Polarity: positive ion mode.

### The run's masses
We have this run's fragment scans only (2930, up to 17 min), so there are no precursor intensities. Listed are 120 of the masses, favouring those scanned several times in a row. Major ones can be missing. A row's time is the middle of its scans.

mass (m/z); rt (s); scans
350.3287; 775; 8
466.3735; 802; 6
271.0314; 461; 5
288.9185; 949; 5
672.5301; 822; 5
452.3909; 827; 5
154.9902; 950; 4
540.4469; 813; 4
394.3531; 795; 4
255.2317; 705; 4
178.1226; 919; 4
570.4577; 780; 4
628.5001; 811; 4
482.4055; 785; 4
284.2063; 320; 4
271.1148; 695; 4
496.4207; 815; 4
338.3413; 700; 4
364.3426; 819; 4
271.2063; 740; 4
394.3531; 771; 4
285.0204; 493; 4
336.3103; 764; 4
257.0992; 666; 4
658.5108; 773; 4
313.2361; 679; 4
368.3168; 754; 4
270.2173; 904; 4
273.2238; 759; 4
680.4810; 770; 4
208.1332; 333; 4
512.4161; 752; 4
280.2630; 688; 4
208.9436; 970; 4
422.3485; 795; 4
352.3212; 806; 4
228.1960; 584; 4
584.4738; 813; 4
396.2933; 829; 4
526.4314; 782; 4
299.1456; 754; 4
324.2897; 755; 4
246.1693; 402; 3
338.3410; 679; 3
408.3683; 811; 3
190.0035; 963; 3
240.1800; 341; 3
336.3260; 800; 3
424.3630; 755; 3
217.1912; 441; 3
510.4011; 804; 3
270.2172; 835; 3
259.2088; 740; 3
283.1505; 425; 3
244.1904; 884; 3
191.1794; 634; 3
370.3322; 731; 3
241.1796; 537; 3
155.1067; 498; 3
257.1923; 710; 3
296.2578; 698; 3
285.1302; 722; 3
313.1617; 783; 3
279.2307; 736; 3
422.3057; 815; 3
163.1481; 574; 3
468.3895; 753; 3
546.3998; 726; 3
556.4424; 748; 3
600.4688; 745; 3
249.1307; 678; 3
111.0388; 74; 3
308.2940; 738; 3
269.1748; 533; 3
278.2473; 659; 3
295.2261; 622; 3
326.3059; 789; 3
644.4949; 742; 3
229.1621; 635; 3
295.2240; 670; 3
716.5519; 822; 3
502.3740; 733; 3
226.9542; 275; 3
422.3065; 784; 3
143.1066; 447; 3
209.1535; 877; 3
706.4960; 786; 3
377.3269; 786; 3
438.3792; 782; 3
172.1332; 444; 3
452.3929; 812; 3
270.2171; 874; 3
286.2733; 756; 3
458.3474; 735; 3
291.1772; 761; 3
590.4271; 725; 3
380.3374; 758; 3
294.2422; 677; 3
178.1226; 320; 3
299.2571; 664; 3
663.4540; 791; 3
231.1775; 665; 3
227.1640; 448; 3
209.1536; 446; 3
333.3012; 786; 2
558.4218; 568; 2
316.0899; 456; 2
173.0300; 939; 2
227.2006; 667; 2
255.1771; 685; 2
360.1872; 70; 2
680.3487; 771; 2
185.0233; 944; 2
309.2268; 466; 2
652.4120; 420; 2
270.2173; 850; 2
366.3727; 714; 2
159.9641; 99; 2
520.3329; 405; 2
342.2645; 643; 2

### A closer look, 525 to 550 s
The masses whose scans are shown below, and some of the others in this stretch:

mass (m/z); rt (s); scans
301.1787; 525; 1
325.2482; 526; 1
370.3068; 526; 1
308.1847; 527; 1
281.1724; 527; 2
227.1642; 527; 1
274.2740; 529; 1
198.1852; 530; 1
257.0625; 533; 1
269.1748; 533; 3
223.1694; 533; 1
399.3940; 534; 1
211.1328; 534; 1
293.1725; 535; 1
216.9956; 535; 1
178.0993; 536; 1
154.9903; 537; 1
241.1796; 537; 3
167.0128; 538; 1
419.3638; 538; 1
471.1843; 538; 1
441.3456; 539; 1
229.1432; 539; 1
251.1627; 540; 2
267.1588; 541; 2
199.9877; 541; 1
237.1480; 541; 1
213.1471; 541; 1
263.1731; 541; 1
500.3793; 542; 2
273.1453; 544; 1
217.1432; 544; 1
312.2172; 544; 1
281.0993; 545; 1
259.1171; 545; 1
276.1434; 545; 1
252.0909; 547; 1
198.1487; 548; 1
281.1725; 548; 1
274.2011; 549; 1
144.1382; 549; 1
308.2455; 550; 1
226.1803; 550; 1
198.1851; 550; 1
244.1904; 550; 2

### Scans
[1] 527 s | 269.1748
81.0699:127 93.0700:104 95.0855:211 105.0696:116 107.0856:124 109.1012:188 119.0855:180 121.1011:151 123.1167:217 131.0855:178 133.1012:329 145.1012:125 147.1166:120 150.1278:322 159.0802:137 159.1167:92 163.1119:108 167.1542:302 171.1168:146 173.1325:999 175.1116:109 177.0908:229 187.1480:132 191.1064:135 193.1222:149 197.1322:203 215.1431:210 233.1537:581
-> Ion C15H25O4+, likely [M+H]+ of C15H24O4; structure open. Confidence 0.94.
Peak assignments:
- 233.1537 = C15H21O2+ (2 H2O lost)
- 215.1431 = C15H19O+ (3 H2O lost)
- 197.1322 = C15H17+
- 193.1222 = C12H17O2+ (C3H8O2 lost)
- 191.1064 = C12H15O2+
- 187.1480 = C14H19+
- 175.1116 = C12H15O+
- 173.1325 = C13H17+
- 171.1168 = C13H15+
- 163.1119 = C11H15O+ (C4H10O3 lost)
- 159.1167 = C12H15+
- 147.1166 = C11H15+ (C4H10O4 lost)
- 145.1012 = C11H13+
- 133.1012 = C10H13+ (C5H12O4 lost)
- 131.0855 = C10H11+
- 123.1167 = C9H15+ (C6H10O4 lost)
- 121.1011 = C9H13+ (C6H12O4 lost)
- 119.0855 = C9H11+ (C6H14O4 lost)
- 109.1012 = C8H13+ (C7H12O4 lost)
- 107.0856 = C8H11+ (C7H14O4 lost)
- 105.0696 = C8H9+ (C7H16O4 lost)
- 95.0855 = C7H11+ (C8H14O4 lost)
- 93.0700 = C7H9+ (C8H16O4 lost)
- 81.0699 = C6H9+ (C9H16O4 lost)

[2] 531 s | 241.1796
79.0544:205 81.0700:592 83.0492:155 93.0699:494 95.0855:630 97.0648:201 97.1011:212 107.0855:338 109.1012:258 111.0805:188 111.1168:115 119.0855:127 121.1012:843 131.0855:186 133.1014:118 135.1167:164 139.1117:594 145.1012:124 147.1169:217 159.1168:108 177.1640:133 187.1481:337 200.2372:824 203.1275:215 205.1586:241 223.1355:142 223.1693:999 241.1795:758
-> Ion C14H25O3+, likely [M+H]+ of C14H24O3; structure open. Confidence 0.78.
Peak assignments:
- 241.1795 = C14H25O3+ (precursor)
- 223.1693 = C14H23O2+ (H2O lost)
- 205.1586 = C14H21O+ (2 H2O lost)
- 187.1481 = C14H19+ (3 H2O lost)
- 177.1640 = C13H21+ (CH2O2 + H2O lost)
- 159.1168 = C12H15+
- 147.1169 = C11H15+
- 145.1012 = C11H13+
- 139.1117 = C9H15O+ (C5H10O2 lost)
- 135.1167 = C10H15+ (C4H10O3 lost)
- 131.0855 = C10H11+
- 121.1012 = C9H13+ (C5H12O3 lost)
- 119.0855 = C9H11+
- 111.1168 = C8H15+ (C6H10O3 lost)
- 111.0805 = C7H11O+ (C7H14O2 lost)
- 109.1012 = C8H13+ (C6H12O3 lost)
- 107.0855 = C8H11+ (C6H14O3 lost)
- 97.1011 = C7H13+ (C7H12O3 lost)
- 97.0648 = C6H9O+ (C8H16O2 lost)
- 95.0855 = C7H11+ (C7H14O3 lost)
- 93.0699 = C7H9+ (C7H16O3 lost)
- 83.0492 = C5H7O+ (C9H18O2 lost)
- 81.0700 = C6H9+ (C8H16O3 lost)
- 79.0544 = C6H7+ (C8H18O3 lost)

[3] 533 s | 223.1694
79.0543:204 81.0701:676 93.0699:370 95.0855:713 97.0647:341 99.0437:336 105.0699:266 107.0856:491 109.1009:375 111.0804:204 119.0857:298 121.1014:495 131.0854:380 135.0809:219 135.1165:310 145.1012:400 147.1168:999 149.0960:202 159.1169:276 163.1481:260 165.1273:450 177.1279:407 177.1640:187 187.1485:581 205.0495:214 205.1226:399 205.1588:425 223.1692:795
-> Comes out with scan 2, and the two masses fit one molecule, C14H24O3, as [M+H]+ there and [M+H-H2O]+ here. The ion is then C14H23O2+.
Peak assignments:
- 223.1692 = C14H23O2+ (precursor)
- 205.1588 = C14H21O+ (H2O lost)
- 187.1485 = C14H19+ (2 H2O lost)
- 177.1640 = C13H21+ (CH2O2 lost)
- 177.1279 = C12H17O+ (C2H6O lost)
- 165.1273 = C11H17O+ (C3H6O lost)
- 163.1481 = C12H19+ (C2H4O2 lost)
- 159.1169 = C12H15+
- 149.0960 = C10H13O+ (C4H10O lost)
- 147.1168 = C11H15+ (C3H8O2 lost)
- 145.1012 = C11H13+
- 135.1165 = C10H15+ (C4H8O2 lost)
- 135.0809 = C9H11O+ (C5H12O lost)
- 121.1014 = C9H13+ (C5H10O2 lost)
- 119.0857 = C9H11+ (C5H12O2 lost)
- 111.0804 = C7H11O+ (C7H12O lost)
- 109.1009 = C8H13+ (C6H10O2 lost)
- 107.0856 = C8H11+ (C6H12O2 lost)
- 105.0699 = C8H9+ (C6H14O2 lost)
- 99.0437 = C5H7O2+ (C9H16 lost)
- 97.0647 = C6H9O+ (C8H14O lost)
- 95.0855 = C7H11+ (C7H12O2 lost)
- 93.0699 = C7H9+ (C7H14O2 lost)
- 81.0701 = C6H9+ (C8H14O2 lost)
- 79.0543 = C6H7+ (C8H16O2 lost)

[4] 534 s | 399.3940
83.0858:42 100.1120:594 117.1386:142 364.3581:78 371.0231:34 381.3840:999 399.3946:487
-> Ion C24H51N2O2+, likely [M+H]+ of C24H50N2O2; structure open. Confidence 0.99.
Peak assignments:
- 399.3946 = C24H51N2O2+ (precursor)
- 381.3840 = C24H49N2O+ (H2O lost)
- 364.3581 = C24H46NO+ (H2O + NH3 lost)
- 117.1386 = C6H17N2+
- 100.1120 = C6H14N+
- 83.0858 = C6H11+

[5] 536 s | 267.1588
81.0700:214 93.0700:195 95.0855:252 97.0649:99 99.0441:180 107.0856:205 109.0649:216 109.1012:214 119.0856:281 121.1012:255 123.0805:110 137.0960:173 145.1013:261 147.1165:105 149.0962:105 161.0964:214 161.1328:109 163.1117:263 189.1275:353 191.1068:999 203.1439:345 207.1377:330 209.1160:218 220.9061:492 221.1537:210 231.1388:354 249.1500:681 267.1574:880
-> The ion is C15H23O4+. Confidence 0.99.
Peak assignments:
- 267.1574 = C15H23O4+ (precursor)
- 231.1388 = C15H19O2+ (2 H2O lost)
- 221.1537 = C14H21O2+ (CH2O2 lost)
- 207.1377 = C13H19O2+ (C2H4O2 lost)
- 203.1439 = C14H19O+ (CH2O2 + H2O lost)
- 191.1068 = C12H15O2+ (C3H8O2 lost)
- 189.1275 = C13H17O+ (C2H6O3 lost)
- 163.1117 = C11H15O+ (C4H8O3 lost)
- 161.1328 = C12H17+ (C3H6O4 lost)
- 161.0964 = C11H13O+ (C4H10O3 lost)
- 149.0962 = C10H13O+ (C5H10O3 lost)
- 147.1165 = C11H15+ (C4H8O4 lost)
- 145.1013 = C11H13+ (C4H10O4 lost)
- 137.0960 = C9H13O+ (C6H10O3 lost)
- 123.0805 = C8H11O+ (C7H12O3 lost)
- 121.1012 = C9H13+ (C6H10O4 lost)
- 119.0856 = C9H11+ (C6H12O4 lost)
- 109.1012 = C8H13+ (C7H10O4 lost)
- 109.0649 = C7H9O+ (C8H14O3 lost)
- 107.0856 = C8H11+ (C7H12O4 lost)
- 99.0441 = C5H7O2+ (C10H16O2 lost)
- 97.0649 = C6H9O+ (C9H14O3 lost)
- 95.0855 = C7H11+ (C8H12O4 lost)
- 93.0700 = C7H9+ (C8H14O4 lost)
- 81.0700 = C6H9+ (C9H14O4 lost)

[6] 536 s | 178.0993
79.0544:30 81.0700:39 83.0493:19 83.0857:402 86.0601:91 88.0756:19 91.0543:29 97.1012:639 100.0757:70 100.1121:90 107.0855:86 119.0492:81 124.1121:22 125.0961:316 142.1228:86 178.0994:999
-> Tentatively 8-chlorooctanamide, NC(=O)CCCCCCCCl (C8H16ClNO, [M+H]+). Confidence 0.64.
Peak assignments:
- 178.0994 = C8H17ClNO+ (precursor)
- 142.1228 = C8H16NO+ (HCl lost)
- 100.1121 = C6H14N+ (C2H3ClO lost)
- 100.0757 = C5H10NO+ (C3H7Cl lost)
- 97.1012 = C7H13+ (CH4ClNO lost)
- 86.0601 = C4H8NO+ (C4H9Cl lost)
- 83.0857 = C6H11+ (C2H6ClNO lost)
- 81.0700 = C6H9+
- 79.0544 = C6H7+
Ranked candidates for C8H16ClNO [M+H]+:
- 0.64 8-chlorooctanamide, NC(=O)CCCCCCCCl
- 0.36 none of these

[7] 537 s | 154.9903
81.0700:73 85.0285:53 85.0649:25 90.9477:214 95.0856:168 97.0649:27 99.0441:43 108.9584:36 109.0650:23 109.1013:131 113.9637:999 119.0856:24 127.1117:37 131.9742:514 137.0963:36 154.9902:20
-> Probably not a sample metabolite as such: iron adduct ion, FeC4H7N2O+. Confidence 0.92.

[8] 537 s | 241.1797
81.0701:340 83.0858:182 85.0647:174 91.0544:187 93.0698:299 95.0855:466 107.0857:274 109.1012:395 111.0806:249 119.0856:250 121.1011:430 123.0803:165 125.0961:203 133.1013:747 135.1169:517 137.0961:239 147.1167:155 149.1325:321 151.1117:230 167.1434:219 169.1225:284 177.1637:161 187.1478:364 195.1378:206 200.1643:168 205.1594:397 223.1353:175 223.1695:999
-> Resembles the [M+H-H2O]+ spectrum of FA 18:2;O3 (m/z 311.2217); the precursor differs by -C4H6O. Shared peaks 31, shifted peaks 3. Ion formula C14H25O3+. The scaffold is a hypothesis.
Peak assignments:
- 223.1695 = C14H23O2+ (H2O lost)
- 205.1594 = C14H21O+ (2 H2O lost)
- 195.1378 = C12H19O2+ (C2H6O lost)
- 187.1478 = C14H19+ (3 H2O lost)
- 151.1117 = C10H15O+ (C4H10O2 lost)
- 149.1325 = C11H17+ (C3H8O3 lost)
- 147.1167 = C11H15+
- 137.0961 = C9H13O+ (C5H12O2 lost)
- 135.1169 = C10H15+ (C4H10O3 lost)
- 125.0961 = C8H13O+ (C6H12O2 lost)
- 123.0803 = C8H11O+ (C6H14O2 lost)
- 121.1011 = C9H13+ (C5H12O3 lost)
- 119.0856 = C9H11+
- 111.0806 = C7H11O+ (C7H14O2 lost)
- 109.1012 = C8H13+ (C6H12O3 lost)
- 107.0857 = C8H11+ (C6H14O3 lost)
- 95.0855 = C7H11+ (C7H14O3 lost)
- 93.0698 = C7H9+ (C7H16O3 lost)
- 91.0544 = C7H7+
- 83.0858 = C6H11+ (C8H14O3 lost)
- 81.0701 = C6H9+ (C8H16O3 lost)

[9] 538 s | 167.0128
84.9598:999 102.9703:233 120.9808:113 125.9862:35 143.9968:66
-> Likely inorganic or metal-containing ion. Confidence 0.80.

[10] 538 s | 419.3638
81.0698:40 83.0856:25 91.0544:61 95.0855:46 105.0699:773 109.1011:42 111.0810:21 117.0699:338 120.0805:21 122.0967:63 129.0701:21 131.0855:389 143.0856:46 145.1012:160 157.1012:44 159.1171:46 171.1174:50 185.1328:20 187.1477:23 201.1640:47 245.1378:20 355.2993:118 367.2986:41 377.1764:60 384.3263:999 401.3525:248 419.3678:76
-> Ion C26H47N2O2+, likely [M+H]+ of C26H46N2O2; structure open. Confidence 0.85.
Peak assignments:
- 419.3678 = C26H47N2O2+ (precursor)
- 401.3525 = C26H45N2O+ (H2O lost)
- 384.3263 = C26H42NO+ (H2O + NH3 lost)
- 355.2993 = C25H39O+
- 201.1640 = C15H21+
- 171.1174 = C13H15+
- 159.1171 = C12H15+
- 157.1012 = C12H13+
- 145.1012 = C11H13+
- 143.0856 = C11H11+
- 131.0855 = C10H11+
- 122.0967 = C8H12N+
- 117.0699 = C9H9+
- 109.1011 = C8H13+
- 105.0699 = C8H9+
- 95.0855 = C7H11+
- 91.0544 = C7H7+

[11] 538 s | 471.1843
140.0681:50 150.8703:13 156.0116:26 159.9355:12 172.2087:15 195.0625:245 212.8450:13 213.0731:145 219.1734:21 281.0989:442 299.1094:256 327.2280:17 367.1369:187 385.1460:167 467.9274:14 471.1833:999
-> [M+Na]+ of C20H32O11, probably CC(O)CC(=O)OC(C)CC(=O)OC(C)CC(=O)OC(C)CC(=O)OC(C)CC(=O)O. Confidence 0.78.
Peak assignments:
- 471.1833 = C20H32NaO11+ (precursor)
- 385.1460 = C16H26NaO9+ (C4H6O2 lost)
- 299.1094 = C12H20NaO7+ (C8H12O4 lost)
- 281.0989 = C12H18NaO6+ (C8H14O5 lost)
- 219.1734 = C15H23O+
- 213.0731 = C8H14NaO5+
- 195.0625 = C8H12NaO4+
Ranked candidates for C20H32O11 [M+Na]+:
- 0.78 CC(O)CC(=O)OC(C)CC(=O)OC(C)CC(=O)OC(C)CC(=O)OC(C)CC(=O)O
- 0.22 none of these

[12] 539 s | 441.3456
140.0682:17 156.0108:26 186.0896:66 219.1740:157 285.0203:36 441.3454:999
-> Elutes with scan 10, and together they fit one molecule, C26H46N2O2, as [M+H]+ there and [M+Na]+ here. The ion is then C26H46N2NaO2+.
Peak assignments:
- 441.3454 = C26H46N2NaO2+ (precursor)
- 219.1740 = C15H23O+
- 186.0896 = C10H13NNaO+
- 140.0682 = C5H11NNaO2+

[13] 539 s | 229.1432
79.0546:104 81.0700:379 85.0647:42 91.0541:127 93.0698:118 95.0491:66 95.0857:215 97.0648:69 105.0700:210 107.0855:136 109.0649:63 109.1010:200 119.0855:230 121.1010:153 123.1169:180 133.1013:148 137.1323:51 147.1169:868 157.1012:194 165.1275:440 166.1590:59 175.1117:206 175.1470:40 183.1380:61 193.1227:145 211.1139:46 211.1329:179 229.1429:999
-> Level 3: C12H20O4 | [M+H]+ | FA 12:2;O2 or isomer.
Peak assignments:
- 229.1429 = C12H21O4+ (precursor)
- 193.1227 = C12H17O2+ (2 H2O lost)
- 183.1380 = C11H19O2+ (CH2O2 lost)
- 175.1117 = C12H15O+ (3 H2O lost)
- 165.1275 = C11H17O+ (CH2O2 + H2O lost)
- 157.1012 = C12H13+
- 147.1169 = C11H15+
- 137.1323 = C10H17+ (C2H4O4 lost)
- 133.1013 = C10H13+
- 123.1169 = C9H15+ (C3H6O4 lost)
- 121.1010 = C9H13+ (C3H8O4 lost)
- 119.0855 = C9H11+
- 109.1010 = C8H13+ (C4H8O4 lost)
- 109.0649 = C7H9O+ (C5H12O3 lost)
- 107.0855 = C8H11+ (C4H10O4 lost)
- 105.0700 = C8H9+
- 97.0648 = C6H9O+ (C6H12O3 lost)
- 95.0857 = C7H11+ (C5H10O4 lost)
- 95.0491 = C6H7O+ (C6H14O3 lost)
- 93.0698 = C7H9+ (C5H12O4 lost)
- 91.0541 = C7H7+
- 85.0647 = C5H9O+ (C7H12O3 lost)
- 81.0700 = C6H9+ (C6H12O4 lost)
- 79.0546 = C6H7+ (C6H14O4 lost)

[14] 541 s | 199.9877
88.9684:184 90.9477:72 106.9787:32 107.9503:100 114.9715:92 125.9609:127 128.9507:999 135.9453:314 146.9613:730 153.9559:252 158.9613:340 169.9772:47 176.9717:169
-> Likely inorganic or metal-containing ion. Confidence 0.80.

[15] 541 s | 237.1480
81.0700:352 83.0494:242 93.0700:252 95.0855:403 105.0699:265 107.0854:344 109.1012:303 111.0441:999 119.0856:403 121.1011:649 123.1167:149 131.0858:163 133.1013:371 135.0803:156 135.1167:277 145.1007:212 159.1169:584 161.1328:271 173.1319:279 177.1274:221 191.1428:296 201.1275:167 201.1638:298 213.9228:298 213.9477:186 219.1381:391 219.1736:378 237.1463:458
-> Ion C14H21O3+, likely [M+H]+ of C14H20O3; structure open. Confidence 0.85.
Peak assignments:
- 237.1463 = C14H21O3+ (precursor)
- 219.1381 = C14H19O2+ (H2O lost)
- 201.1275 = C14H17O+ (2 H2O lost)
- 191.1428 = C13H19O+ (CH2O2 lost)
- 177.1274 = C12H17O+ (C2H4O2 lost)
- 173.1319 = C13H17+ (CH2O2 + H2O lost)
- 161.1328 = C12H17+ (C2H4O3 lost)
- 159.1169 = C12H15+ (C2H6O3 lost)
- 145.1007 = C11H13+ (C3H8O3 lost)
- 135.1167 = C10H15+ (C4H6O3 lost)
- 135.0803 = C9H11O+ (C5H10O2 lost)
- 133.1013 = C10H13+ (C4H8O3 lost)
- 131.0858 = C10H11+ (C4H10O3 lost)
- 123.1167 = C9H15+ (C5H6O3 lost)
- 121.1011 = C9H13+ (C5H8O3 lost)
- 119.0856 = C9H11+ (C5H10O3 lost)
- 111.0441 = C6H7O2+ (C8H14O lost)
- 109.1012 = C8H13+ (C6H8O3 lost)
- 107.0854 = C8H11+ (C6H10O3 lost)
- 105.0699 = C8H9+ (C6H12O3 lost)
- 95.0855 = C7H11+ (C7H10O3 lost)
- 93.0700 = C7H9+ (C7H12O3 lost)
- 83.0494 = C5H7O+ (C9H14O2 lost)
- 81.0700 = C6H9+ (C8H12O3 lost)

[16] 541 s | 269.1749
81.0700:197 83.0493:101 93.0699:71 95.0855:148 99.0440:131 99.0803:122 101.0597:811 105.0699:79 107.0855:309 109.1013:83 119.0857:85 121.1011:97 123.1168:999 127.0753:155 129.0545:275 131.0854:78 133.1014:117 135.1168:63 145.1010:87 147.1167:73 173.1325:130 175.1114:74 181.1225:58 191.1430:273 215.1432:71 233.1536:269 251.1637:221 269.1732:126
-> The ion is C15H25O4+. Confidence 0.99.
Peak assignments:
- 269.1732 = C15H25O4+ (precursor)
- 251.1637 = C15H23O3+ (H2O lost)
- 233.1536 = C15H21O2+ (2 H2O lost)
- 215.1432 = C15H19O+ (3 H2O lost)
- 191.1430 = C13H19O+ (C2H6O3 lost)
- 181.1225 = C11H17O2+ (C4H8O2 lost)
- 175.1114 = C12H15O+
- 173.1325 = C13H17+
- 147.1167 = C11H15+ (C4H10O4 lost)
- 145.1010 = C11H13+
- 135.1168 = C10H15+ (C5H10O4 lost)
- 133.1014 = C10H13+ (C5H12O4 lost)
- 131.0854 = C10H11+
- 129.0545 = C6H9O3+ (C9H16O lost)
- 127.0753 = C7H11O2+ (C8H14O2 lost)
- 123.1168 = C9H15+ (C6H10O4 lost)
- 121.1011 = C9H13+ (C6H12O4 lost)
- 119.0857 = C9H11+ (C6H14O4 lost)
- 109.1013 = C8H13+ (C7H12O4 lost)
- 107.0855 = C8H11+ (C7H14O4 lost)
- 105.0699 = C8H9+ (C7H16O4 lost)
- 101.0597 = C5H9O2+ (C10H16O2 lost)
- 99.0803 = C6H11O+ (C9H14O3 lost)
- 99.0440 = C5H7O2+ (C10H18O2 lost)
- 95.0855 = C7H11+ (C8H14O4 lost)
- 93.0699 = C7H9+ (C8H16O4 lost)
- 83.0493 = C5H7O+ (C10H18O3 lost)
- 81.0700 = C6H9+ (C9H16O4 lost)

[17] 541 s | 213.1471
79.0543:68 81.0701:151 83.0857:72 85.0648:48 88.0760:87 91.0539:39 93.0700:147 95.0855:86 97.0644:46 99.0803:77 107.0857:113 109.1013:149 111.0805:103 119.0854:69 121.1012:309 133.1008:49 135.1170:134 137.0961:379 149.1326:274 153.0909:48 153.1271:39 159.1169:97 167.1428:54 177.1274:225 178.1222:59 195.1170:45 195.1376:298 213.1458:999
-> Losses from the precursor: H2O to 195.1376, CH2O2 to 167.1428, C2H4O2 to 153.1271. Fragments with one fitting formula: 149.1326 C11H17+, 137.0961 C9H13O+, 135.1170 C10H15+, 121.1012 C9H13+, 111.0805 C7H11O+, 109.1013 C8H13+, 107.0857 C8H11+, 95.0855 C7H11+, 93.0700 C7H9+, 85.0648 C5H9O+, 83.0857 C6H11+, 81.0701 C6H9+, 79.0543 C6H7+.

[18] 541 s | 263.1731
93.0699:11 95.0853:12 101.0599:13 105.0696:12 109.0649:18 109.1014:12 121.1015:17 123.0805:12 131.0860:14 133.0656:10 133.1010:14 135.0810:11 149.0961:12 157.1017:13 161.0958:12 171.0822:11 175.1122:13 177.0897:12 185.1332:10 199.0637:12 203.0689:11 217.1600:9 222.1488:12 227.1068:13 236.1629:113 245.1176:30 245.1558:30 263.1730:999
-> Losses from the precursor: HCN to 236.1629. Fragments with one fitting formula: 123.0805 C8H11O+, 121.1015 C9H13+, 109.1014 C8H13+, 109.0649 C7H9O+, 101.0599 C5H9O2+, 95.0853 C7H11+, 93.0699 C7H9+.

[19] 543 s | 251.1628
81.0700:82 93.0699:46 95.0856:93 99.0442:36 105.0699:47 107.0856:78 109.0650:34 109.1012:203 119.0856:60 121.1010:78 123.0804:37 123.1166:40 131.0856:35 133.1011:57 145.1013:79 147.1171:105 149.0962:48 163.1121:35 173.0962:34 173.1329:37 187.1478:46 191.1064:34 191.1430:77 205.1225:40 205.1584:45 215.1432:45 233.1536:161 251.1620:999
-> Level 3: related to the [M+H]+ ion of parthenolide, C=C1C(=O)OC2C1CCC(C)=CCCC1(C)OC21, with +H2 (+2.0157 Da). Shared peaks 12, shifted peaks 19. Formula C15H22O3, [M+H]+. Treat the relationship as a lead only.
Peak assignments:
- 251.1620 = C15H23O3+ (precursor)
- 233.1536 = C15H21O2+ (H2O lost)
- 215.1432 = C15H19O+ (2 H2O lost)
- 205.1584 = C14H21O+ (CH2O2 lost)
- 205.1225 = C13H17O2+ (C2H6O lost)
- 191.1430 = C13H19O+ (C2H4O2 lost)
- 191.1064 = C12H15O2+ (C3H8O lost)
- 187.1478 = C14H19+ (CH2O2 + H2O lost)
- 173.1329 = C13H17+ (C2H6O3 lost)
- 173.0962 = C12H13O+
- 163.1121 = C11H15O+ (C4H8O2 lost)
- 149.0962 = C10H13O+ (C5H10O2 lost)
- 147.1171 = C11H15+ (C4H8O3 lost)
- 145.1013 = C11H13+ (C4H10O3 lost)
- 133.1011 = C10H13+ (C5H10O3 lost)
- 131.0856 = C10H11+ (C5H12O3 lost)
- 123.1166 = C9H15+ (C6H8O3 lost)
- 123.0804 = C8H11O+ (C7H12O2 lost)
- 121.1010 = C9H13+ (C6H10O3 lost)
- 119.0856 = C9H11+ (C6H12O3 lost)
- 109.1012 = C8H13+ (C7H10O3 lost)
- 109.0650 = C7H9O+ (C8H14O2 lost)
- 107.0856 = C8H11+ (C7H12O3 lost)
- 105.0699 = C8H9+ (C7H14O3 lost)
- 95.0856 = C7H11+ (C8H12O3 lost)
- 93.0699 = C7H9+ (C8H14O3 lost)
- 81.0700 = C6H9+ (C9H14O3 lost)

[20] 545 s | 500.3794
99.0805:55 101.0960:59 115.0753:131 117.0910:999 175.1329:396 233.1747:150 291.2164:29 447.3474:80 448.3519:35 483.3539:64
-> [M+NH4]+ of C24H50O9, probably PPG (8), CC(O)COC(C)COC(C)COC(C)COC(C)COC(C)COC(C)COC(C)CO. Confidence 0.77.
Peak assignments:
- 483.3539 = C24H51O9+ (NH3 lost)
- 233.1747 = C12H25O4+
- 175.1329 = C9H19O3+
- 117.0910 = C6H13O2+
- 115.0753 = C6H11O2+
- 101.0960 = C6H13O+
- 99.0805 = C6H11O+
Ranked candidates for C24H50O9 [M+NH4]+:
- 0.77 PPG (8), CC(O)COC(C)COC(C)COC(C)COC(C)COC(C)COC(C)COC(C)CO
- 0.05 OCCCOCCCOCCCOCCCOCCCOCCCOCCCOCCCO
- 0.04 CC(O)COC(C)COC(C)COC(C)COCC(C)OCC(C)OCC(C)OCC(C)O
- 0.14 none of these

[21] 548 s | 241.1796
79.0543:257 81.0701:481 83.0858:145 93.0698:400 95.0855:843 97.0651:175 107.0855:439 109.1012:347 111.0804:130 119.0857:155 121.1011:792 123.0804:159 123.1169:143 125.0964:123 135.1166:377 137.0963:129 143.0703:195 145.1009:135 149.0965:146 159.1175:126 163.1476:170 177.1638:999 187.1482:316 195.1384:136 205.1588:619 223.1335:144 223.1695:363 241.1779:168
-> Ion C14H25O3+, likely [M+H]+ of C14H24O3; structure open. Confidence 0.90.
Peak assignments:
- 241.1779 = C14H25O3+ (precursor)
- 223.1695 = C14H23O2+ (H2O lost)
- 205.1588 = C14H21O+ (2 H2O lost)
- 195.1384 = C12H19O2+ (C2H6O lost)
- 187.1482 = C14H19+ (3 H2O lost)
- 177.1638 = C13H21+ (CH2O2 + H2O lost)
- 163.1476 = C12H19+ (C2H6O3 lost)
- 159.1175 = C12H15+
- 145.1009 = C11H13+
- 143.0703 = C7H11O3+ (C7H14 lost)
- 137.0963 = C9H13O+ (C5H12O2 lost)
- 135.1166 = C10H15+ (C4H10O3 lost)
- 125.0964 = C8H13O+ (C6H12O2 lost)
- 123.1169 = C9H15+ (C5H10O3 lost)
- 123.0804 = C8H11O+ (C6H14O2 lost)
- 121.1011 = C9H13+ (C5H12O3 lost)
- 119.0857 = C9H11+
- 111.0804 = C7H11O+ (C7H14O2 lost)
- 109.1012 = C8H13+ (C6H12O3 lost)
- 107.0855 = C8H11+ (C6H14O3 lost)
- 97.0651 = C6H9O+ (C8H16O2 lost)
- 95.0855 = C7H11+ (C7H14O3 lost)
- 93.0698 = C7H9+ (C7H16O3 lost)
- 83.0858 = C6H11+ (C8H14O3 lost)
- 81.0701 = C6H9+ (C8H16O3 lost)
- 79.0543 = C6H7+ (C8H18O3 lost)

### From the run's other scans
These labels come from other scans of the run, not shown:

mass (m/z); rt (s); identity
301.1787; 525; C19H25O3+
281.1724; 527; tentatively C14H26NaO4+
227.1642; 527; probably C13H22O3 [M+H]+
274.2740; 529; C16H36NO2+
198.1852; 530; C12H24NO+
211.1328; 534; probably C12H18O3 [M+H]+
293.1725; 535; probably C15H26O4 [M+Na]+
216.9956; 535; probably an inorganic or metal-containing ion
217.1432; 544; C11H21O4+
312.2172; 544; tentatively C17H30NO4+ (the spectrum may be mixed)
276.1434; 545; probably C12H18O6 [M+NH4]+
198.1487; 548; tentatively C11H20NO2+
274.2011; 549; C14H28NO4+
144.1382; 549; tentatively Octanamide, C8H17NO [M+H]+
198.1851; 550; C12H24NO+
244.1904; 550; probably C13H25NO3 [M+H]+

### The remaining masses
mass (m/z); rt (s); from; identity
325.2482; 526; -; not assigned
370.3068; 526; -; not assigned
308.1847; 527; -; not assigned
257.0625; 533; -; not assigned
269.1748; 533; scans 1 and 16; probably C15H24O4 [M+H]+
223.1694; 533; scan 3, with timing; probably [M+H-H2O]+ of the molecule that gives 241.1796 (C14H24O3)
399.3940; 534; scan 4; probably C24H50N2O2 [M+H]+
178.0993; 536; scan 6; tentatively 8-chlorooctanamide, C8H16ClNO [M+H]+
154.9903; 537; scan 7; probably an iron adduct ion
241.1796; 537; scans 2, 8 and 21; probably C14H24O3 [M+H]+
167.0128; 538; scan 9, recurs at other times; probably an inorganic or metal-containing ion (perhaps background, or a peak's tail)
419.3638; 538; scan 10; probably C26H46N2O2 [M+H]+
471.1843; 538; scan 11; likely CC(O)CC(=O)OC(C)CC(=O)OC(C)CC(=O)OC(C)CC(=O)OC(C)CC(=O)O, C20H32O11 [M+Na]+
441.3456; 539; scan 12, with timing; probably [M+Na]+ of the molecule that gives 419.3638 (C26H46N2O2)
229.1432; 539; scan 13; tentatively FA 12:2;O2 or an isomer, C12H20O4 [M+H]+
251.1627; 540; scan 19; probably C15H22O3 [M+H]+
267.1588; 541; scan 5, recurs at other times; C15H23O4+ (perhaps background, or a peak's tail)
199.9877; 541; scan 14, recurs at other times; probably an inorganic or metal-containing ion (perhaps background, or a peak's tail)
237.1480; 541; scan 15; probably C14H20O3 [M+H]+
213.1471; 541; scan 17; not assigned
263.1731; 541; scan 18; not assigned
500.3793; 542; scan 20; likely PPG (8), C24H50O9 [M+NH4]+, usually a lab contaminant
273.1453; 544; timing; probably [M+Na]+ of the molecule that gives 251.1627 (C15H22O3)
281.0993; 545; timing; probably [M+Na]+ of the molecule that gives 276.1434 (C12H18O6)
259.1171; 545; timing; probably [M+H]+ of the molecule that gives 276.1434 (C12H18O6)
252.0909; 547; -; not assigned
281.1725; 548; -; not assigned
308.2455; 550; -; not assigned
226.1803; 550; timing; probably [M+H-H2O]+ of the molecule that gives 244.1904 (C13H25NO3)

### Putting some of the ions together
- At 537 s, 2 masses probably come from one molecule, C14H24O3: 241.1796 [M+H]+ and 223.1694 [M+H-H2O]+.
- At 538 s, 2 masses probably come from one molecule, C26H46N2O2: 419.3638 [M+H]+ and 441.3456 [M+Na]+.
- At 540 s, 2 masses probably come from one molecule, C15H22O3: 251.1627 [M+H]+ and 273.1453 [M+Na]+.
- At 545 s, 3 masses probably come from one molecule, C12H18O6: 276.1434 [M+NH4]+, 259.1171 [M+H]+ and 281.0993 [M+Na]+.
- At 550 s, 2 masses probably come from one molecule, C13H25NO3: 244.1904 [M+H]+ and 226.1803 [M+H-H2O]+.